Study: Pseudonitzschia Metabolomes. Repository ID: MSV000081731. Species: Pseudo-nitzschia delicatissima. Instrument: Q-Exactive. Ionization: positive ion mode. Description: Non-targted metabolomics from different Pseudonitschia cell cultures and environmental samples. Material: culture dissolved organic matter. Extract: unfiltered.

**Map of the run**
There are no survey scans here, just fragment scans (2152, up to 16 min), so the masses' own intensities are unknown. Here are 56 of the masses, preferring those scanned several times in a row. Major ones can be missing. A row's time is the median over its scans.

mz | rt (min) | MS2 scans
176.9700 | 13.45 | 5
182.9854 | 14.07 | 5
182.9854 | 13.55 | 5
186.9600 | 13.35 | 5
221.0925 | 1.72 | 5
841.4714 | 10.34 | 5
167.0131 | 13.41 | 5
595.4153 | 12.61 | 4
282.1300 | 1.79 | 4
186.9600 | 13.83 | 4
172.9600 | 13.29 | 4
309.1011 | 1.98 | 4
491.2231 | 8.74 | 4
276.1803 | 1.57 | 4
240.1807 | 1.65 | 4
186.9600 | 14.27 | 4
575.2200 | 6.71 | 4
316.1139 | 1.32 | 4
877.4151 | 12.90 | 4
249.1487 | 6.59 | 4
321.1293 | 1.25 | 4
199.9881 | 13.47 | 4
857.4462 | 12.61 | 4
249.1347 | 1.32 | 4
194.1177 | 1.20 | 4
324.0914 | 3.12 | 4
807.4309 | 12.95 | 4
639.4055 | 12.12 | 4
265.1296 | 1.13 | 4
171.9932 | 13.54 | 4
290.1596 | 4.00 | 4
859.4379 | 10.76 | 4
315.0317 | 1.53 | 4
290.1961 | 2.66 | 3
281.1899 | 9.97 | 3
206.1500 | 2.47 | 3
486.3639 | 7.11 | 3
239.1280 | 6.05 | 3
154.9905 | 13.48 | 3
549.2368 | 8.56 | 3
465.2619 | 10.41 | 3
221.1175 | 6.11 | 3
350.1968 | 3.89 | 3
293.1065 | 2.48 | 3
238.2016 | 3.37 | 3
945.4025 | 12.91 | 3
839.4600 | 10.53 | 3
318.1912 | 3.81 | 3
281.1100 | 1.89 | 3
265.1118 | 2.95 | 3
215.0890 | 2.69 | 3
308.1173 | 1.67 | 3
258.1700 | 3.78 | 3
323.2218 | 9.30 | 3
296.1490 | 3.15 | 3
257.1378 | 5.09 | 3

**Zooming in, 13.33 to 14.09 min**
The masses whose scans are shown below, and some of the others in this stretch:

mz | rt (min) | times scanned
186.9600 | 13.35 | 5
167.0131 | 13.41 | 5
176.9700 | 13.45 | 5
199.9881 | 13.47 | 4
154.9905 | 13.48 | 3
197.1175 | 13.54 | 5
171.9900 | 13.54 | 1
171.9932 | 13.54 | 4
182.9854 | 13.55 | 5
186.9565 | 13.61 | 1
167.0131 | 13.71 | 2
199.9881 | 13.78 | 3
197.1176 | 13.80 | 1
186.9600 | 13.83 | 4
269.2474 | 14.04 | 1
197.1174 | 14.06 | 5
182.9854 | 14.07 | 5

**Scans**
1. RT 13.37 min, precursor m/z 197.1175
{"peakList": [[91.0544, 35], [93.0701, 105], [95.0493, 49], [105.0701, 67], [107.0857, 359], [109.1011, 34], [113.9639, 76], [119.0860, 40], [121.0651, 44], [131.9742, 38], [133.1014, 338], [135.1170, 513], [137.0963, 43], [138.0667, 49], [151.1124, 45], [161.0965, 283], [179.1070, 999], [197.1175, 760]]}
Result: [M+H]+, C11H16O3, CC1(C)CC(O)CC2(C)OC(=O)C=C12, Loliolide [level 2]. Belongs to Organoheterocyclic compounds > Benzofurans.
Annotated peaks:
m/z 91.0544 C7H7+ loss of C4H10O3
m/z 93.0701 C7H9+ loss of C4H8O3
m/z 95.0493 C6H7O+ loss of C5H10O2
m/z 105.0701 C8H9+ loss of C3H8O3
m/z 107.0857 C8H11+ loss of C3H6O3
m/z 109.1011 C8H13+ loss of C3H4O3
m/z 119.0860 C9H11+ loss of C2H6O3
m/z 121.0651 C8H9O+ loss of C3H8O2
m/z 133.1014 C10H13+ loss of CH2O2 + H2O
m/z 135.1170 C10H15+ loss of CH2O3
m/z 137.0963 C9H13O+ loss of C2H4O2
m/z 151.1124 C10H15O+ loss of CH2O2
m/z 161.0965 C11H13O+ loss of 2 H2O
m/z 179.1070 C11H15O2+ loss of H2O
m/z 197.1175 C11H17O3+ (precursor)

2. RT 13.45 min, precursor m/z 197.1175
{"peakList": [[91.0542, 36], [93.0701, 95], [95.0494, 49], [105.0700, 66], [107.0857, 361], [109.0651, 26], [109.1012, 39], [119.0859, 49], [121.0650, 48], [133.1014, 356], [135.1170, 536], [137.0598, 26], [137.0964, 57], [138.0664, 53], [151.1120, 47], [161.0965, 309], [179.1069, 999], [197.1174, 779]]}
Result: Neutral formula C11H16O3 ([M+H]+); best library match Loliolide, SMILES CC1(C)CC(O)CC2(C)OC(=O)C=C12. Stereochemistry is not determined. Class: Benzofurans.
Annotated peaks:
m/z 91.0542 C7H7+ loss of C4H10O3
m/z 93.0701 C7H9+ loss of C4H8O3
m/z 95.0494 C6H7O+ loss of C5H10O2
m/z 105.0700 C8H9+ loss of C3H8O3
m/z 107.0857 C8H11+ loss of C3H6O3
m/z 109.0651 C7H9O+ loss of C4H8O2
m/z 109.1012 C8H13+ loss of C3H4O3
m/z 119.0859 C9H11+ loss of C2H6O3
m/z 121.0650 C8H9O+ loss of C3H8O2
m/z 133.1014 C10H13+ loss of CH2O2 + H2O
m/z 135.1170 C10H15+ loss of CH2O3
m/z 137.0598 C8H9O2+ loss of C3H8O
m/z 137.0964 C9H13O+ loss of C2H4O2
m/z 151.1120 C10H15O+ loss of CH2O2
m/z 161.0965 C11H13O+ loss of 2 H2O
m/z 179.1069 C11H15O2+ loss of H2O
m/z 197.1174 C11H17O3+ (precursor)

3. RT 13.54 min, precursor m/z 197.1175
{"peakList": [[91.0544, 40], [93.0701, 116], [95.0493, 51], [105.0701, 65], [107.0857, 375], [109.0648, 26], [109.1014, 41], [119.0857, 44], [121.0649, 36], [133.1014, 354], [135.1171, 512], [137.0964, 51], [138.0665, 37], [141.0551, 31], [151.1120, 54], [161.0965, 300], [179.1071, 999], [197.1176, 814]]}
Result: [M+H]+ of Loliolide (C11H16O3); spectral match. CC1(C)CC(O)CC2(C)OC(=O)C=C12 No standard was run, so an isomer is possible. Compound class: Organoheterocyclic compounds / Benzofurans.
Annotated peaks:
m/z 91.0544 C7H7+ loss of C4H10O3
m/z 93.0701 C7H9+ loss of C4H8O3
m/z 95.0493 C6H7O+ loss of C5H10O2
m/z 105.0701 C8H9+ loss of C3H8O3
m/z 107.0857 C8H11+ loss of C3H6O3
m/z 109.0648 C7H9O+ loss of C4H8O2
m/z 109.1014 C8H13+ loss of C3H4O3
m/z 119.0857 C9H11+ loss of C2H6O3
m/z 121.0649 C8H9O+ loss of C3H8O2
m/z 133.1014 C10H13+ loss of CH2O2 + H2O
m/z 135.1171 C10H15+ loss of CH2O3
m/z 137.0964 C9H13O+ loss of C2H4O2
m/z 151.1120 C10H15O+ loss of CH2O2
m/z 161.0965 C11H13O+ loss of 2 H2O
m/z 179.1071 C11H15O2+ loss of H2O
m/z 197.1176 C11H17O3+ (precursor)

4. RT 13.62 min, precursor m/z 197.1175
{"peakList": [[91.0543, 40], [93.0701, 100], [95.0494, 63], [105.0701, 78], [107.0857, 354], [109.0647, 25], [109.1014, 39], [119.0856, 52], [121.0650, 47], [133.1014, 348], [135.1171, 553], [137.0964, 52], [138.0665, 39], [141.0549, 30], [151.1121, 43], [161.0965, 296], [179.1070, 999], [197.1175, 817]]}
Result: [M+H]+ of Loliolide (C11H16O3); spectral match. CC1(C)CC(O)CC2(C)OC(=O)C=C12. Compound class: Benzofurans.
Annotated peaks:
m/z 91.0543 C7H7+ loss of C4H10O3
m/z 93.0701 C7H9+ loss of C4H8O3
m/z 95.0494 C6H7O+ loss of C5H10O2
m/z 105.0701 C8H9+ loss of C3H8O3
m/z 107.0857 C8H11+ loss of C3H6O3
m/z 109.0647 C7H9O+ loss of C4H8O2
m/z 109.1014 C8H13+ loss of C3H4O3
m/z 119.0856 C9H11+ loss of C2H6O3
m/z 121.0650 C8H9O+ loss of C3H8O2
m/z 133.1014 C10H13+ loss of CH2O2 + H2O
m/z 135.1171 C10H15+ loss of CH2O3
m/z 137.0964 C9H13O+ loss of C2H4O2
m/z 151.1121 C10H15O+ loss of CH2O2
m/z 161.0965 C11H13O+ loss of 2 H2O
m/z 179.1070 C11H15O2+ loss of H2O
m/z 197.1175 C11H17O3+ (precursor)

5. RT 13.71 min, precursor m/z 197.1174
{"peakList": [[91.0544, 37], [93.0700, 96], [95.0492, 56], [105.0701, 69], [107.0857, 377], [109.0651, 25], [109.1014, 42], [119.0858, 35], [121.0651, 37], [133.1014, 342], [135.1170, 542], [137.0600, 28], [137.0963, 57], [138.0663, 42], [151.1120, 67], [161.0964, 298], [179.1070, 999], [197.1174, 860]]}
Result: C11H16O3, seen as [M+H]+. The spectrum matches Loliolide, CC1(C)CC(O)CC2(C)OC(=O)C=C12 (MSI level 2). Belongs to Benzofurans.
Annotated peaks:
m/z 91.0544 C7H7+ loss of C4H10O3
m/z 93.0700 C7H9+ loss of C4H8O3
m/z 95.0492 C6H7O+ loss of C5H10O2
m/z 105.0701 C8H9+ loss of C3H8O3
m/z 107.0857 C8H11+ loss of C3H6O3
m/z 109.0651 C7H9O+ loss of C4H8O2
m/z 109.1014 C8H13+ loss of C3H4O3
m/z 119.0858 C9H11+ loss of C2H6O3
m/z 121.0651 C8H9O+ loss of C3H8O2
m/z 133.1014 C10H13+ loss of CH2O2 + H2O
m/z 135.1170 C10H15+ loss of CH2O3
m/z 137.0600 C8H9O2+ loss of C3H8O
m/z 137.0963 C9H13O+ loss of C2H4O2
m/z 151.1120 C10H15O+ loss of CH2O2
m/z 161.0964 C11H13O+ loss of 2 H2O
m/z 179.1070 C11H15O2+ loss of H2O
m/z 197.1174 C11H17O3+ (precursor)

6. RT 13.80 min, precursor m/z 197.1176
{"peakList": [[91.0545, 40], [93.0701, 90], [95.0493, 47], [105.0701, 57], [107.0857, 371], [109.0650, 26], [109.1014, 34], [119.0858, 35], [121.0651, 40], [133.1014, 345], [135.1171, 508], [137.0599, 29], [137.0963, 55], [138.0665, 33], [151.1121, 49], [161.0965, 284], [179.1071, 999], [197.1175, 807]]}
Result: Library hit: Loliolide; C11H16O3; [M+H]+; CC1(C)CC(O)CC2(C)OC(=O)C=C12. (Benzofurans).
Annotated peaks:
m/z 91.0545 C7H7+ loss of C4H10O3
m/z 93.0701 C7H9+ loss of C4H8O3
m/z 95.0493 C6H7O+ loss of C5H10O2
m/z 105.0701 C8H9+ loss of C3H8O3
m/z 107.0857 C8H11+ loss of C3H6O3
m/z 109.0650 C7H9O+ loss of C4H8O2
m/z 109.1014 C8H13+ loss of C3H4O3
m/z 119.0858 C9H11+ loss of C2H6O3
m/z 121.0651 C8H9O+ loss of C3H8O2
m/z 133.1014 C10H13+ loss of CH2O2 + H2O
m/z 135.1171 C10H15+ loss of CH2O3
m/z 137.0599 C8H9O2+ loss of C3H8O
m/z 137.0963 C9H13O+ loss of C2H4O2
m/z 151.1121 C10H15O+ loss of CH2O2
m/z 161.0965 C11H13O+ loss of 2 H2O
m/z 179.1071 C11H15O2+ loss of H2O
m/z 197.1175 C11H17O3+ (precursor)

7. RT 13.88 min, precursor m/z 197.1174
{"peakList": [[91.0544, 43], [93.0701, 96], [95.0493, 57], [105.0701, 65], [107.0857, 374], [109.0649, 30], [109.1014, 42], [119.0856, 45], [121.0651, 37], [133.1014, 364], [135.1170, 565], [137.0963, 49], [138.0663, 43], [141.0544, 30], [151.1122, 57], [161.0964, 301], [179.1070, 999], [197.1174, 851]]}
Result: C11H16O3, seen as [M+H]+. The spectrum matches Loliolide, CC1(C)CC(O)CC2(C)OC(=O)C=C12 (MSI level 2). Stereochemistry is not determined. Belongs to Organoheterocyclic compounds / Benzofurans.
Annotated peaks:
m/z 91.0544 C7H7+ loss of C4H10O3
m/z 93.0701 C7H9+ loss of C4H8O3
m/z 95.0493 C6H7O+ loss of C5H10O2
m/z 105.0701 C8H9+ loss of C3H8O3
m/z 107.0857 C8H11+ loss of C3H6O3
m/z 109.0649 C7H9O+ loss of C4H8O2
m/z 109.1014 C8H13+ loss of C3H4O3
m/z 119.0856 C9H11+ loss of C2H6O3
m/z 121.0651 C8H9O+ loss of C3H8O2
m/z 133.1014 C10H13+ loss of CH2O2 + H2O
m/z 135.1170 C10H15+ loss of CH2O3
m/z 137.0963 C9H13O+ loss of C2H4O2
m/z 151.1122 C10H15O+ loss of CH2O2
m/z 161.0964 C11H13O+ loss of 2 H2O
m/z 179.1070 C11H15O2+ loss of H2O
m/z 197.1174 C11H17O3+ (precursor)

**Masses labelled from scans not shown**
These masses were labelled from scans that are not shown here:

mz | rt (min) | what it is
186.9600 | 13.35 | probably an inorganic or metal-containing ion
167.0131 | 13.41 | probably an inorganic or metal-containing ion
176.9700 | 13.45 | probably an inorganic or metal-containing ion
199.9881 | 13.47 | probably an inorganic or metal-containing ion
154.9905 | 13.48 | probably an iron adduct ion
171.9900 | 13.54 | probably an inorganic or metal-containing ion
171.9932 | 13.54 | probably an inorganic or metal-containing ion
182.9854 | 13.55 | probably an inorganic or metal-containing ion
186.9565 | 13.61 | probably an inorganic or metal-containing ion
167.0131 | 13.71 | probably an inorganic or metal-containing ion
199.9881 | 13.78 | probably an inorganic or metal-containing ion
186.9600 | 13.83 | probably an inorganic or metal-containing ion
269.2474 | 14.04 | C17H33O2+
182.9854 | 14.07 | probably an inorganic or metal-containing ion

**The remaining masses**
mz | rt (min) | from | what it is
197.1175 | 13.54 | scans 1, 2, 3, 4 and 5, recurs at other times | putatively Loliolide, C11H16O3 [M+H]+ (perhaps background, or a peak's tail)
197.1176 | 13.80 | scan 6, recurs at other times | putatively Loliolide, C11H16O3 [M+H]+ (perhaps background, or a peak's tail)
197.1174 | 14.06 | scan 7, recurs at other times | putatively Loliolide, C11H16O3 [M+H]+ (perhaps background, or a peak's tail)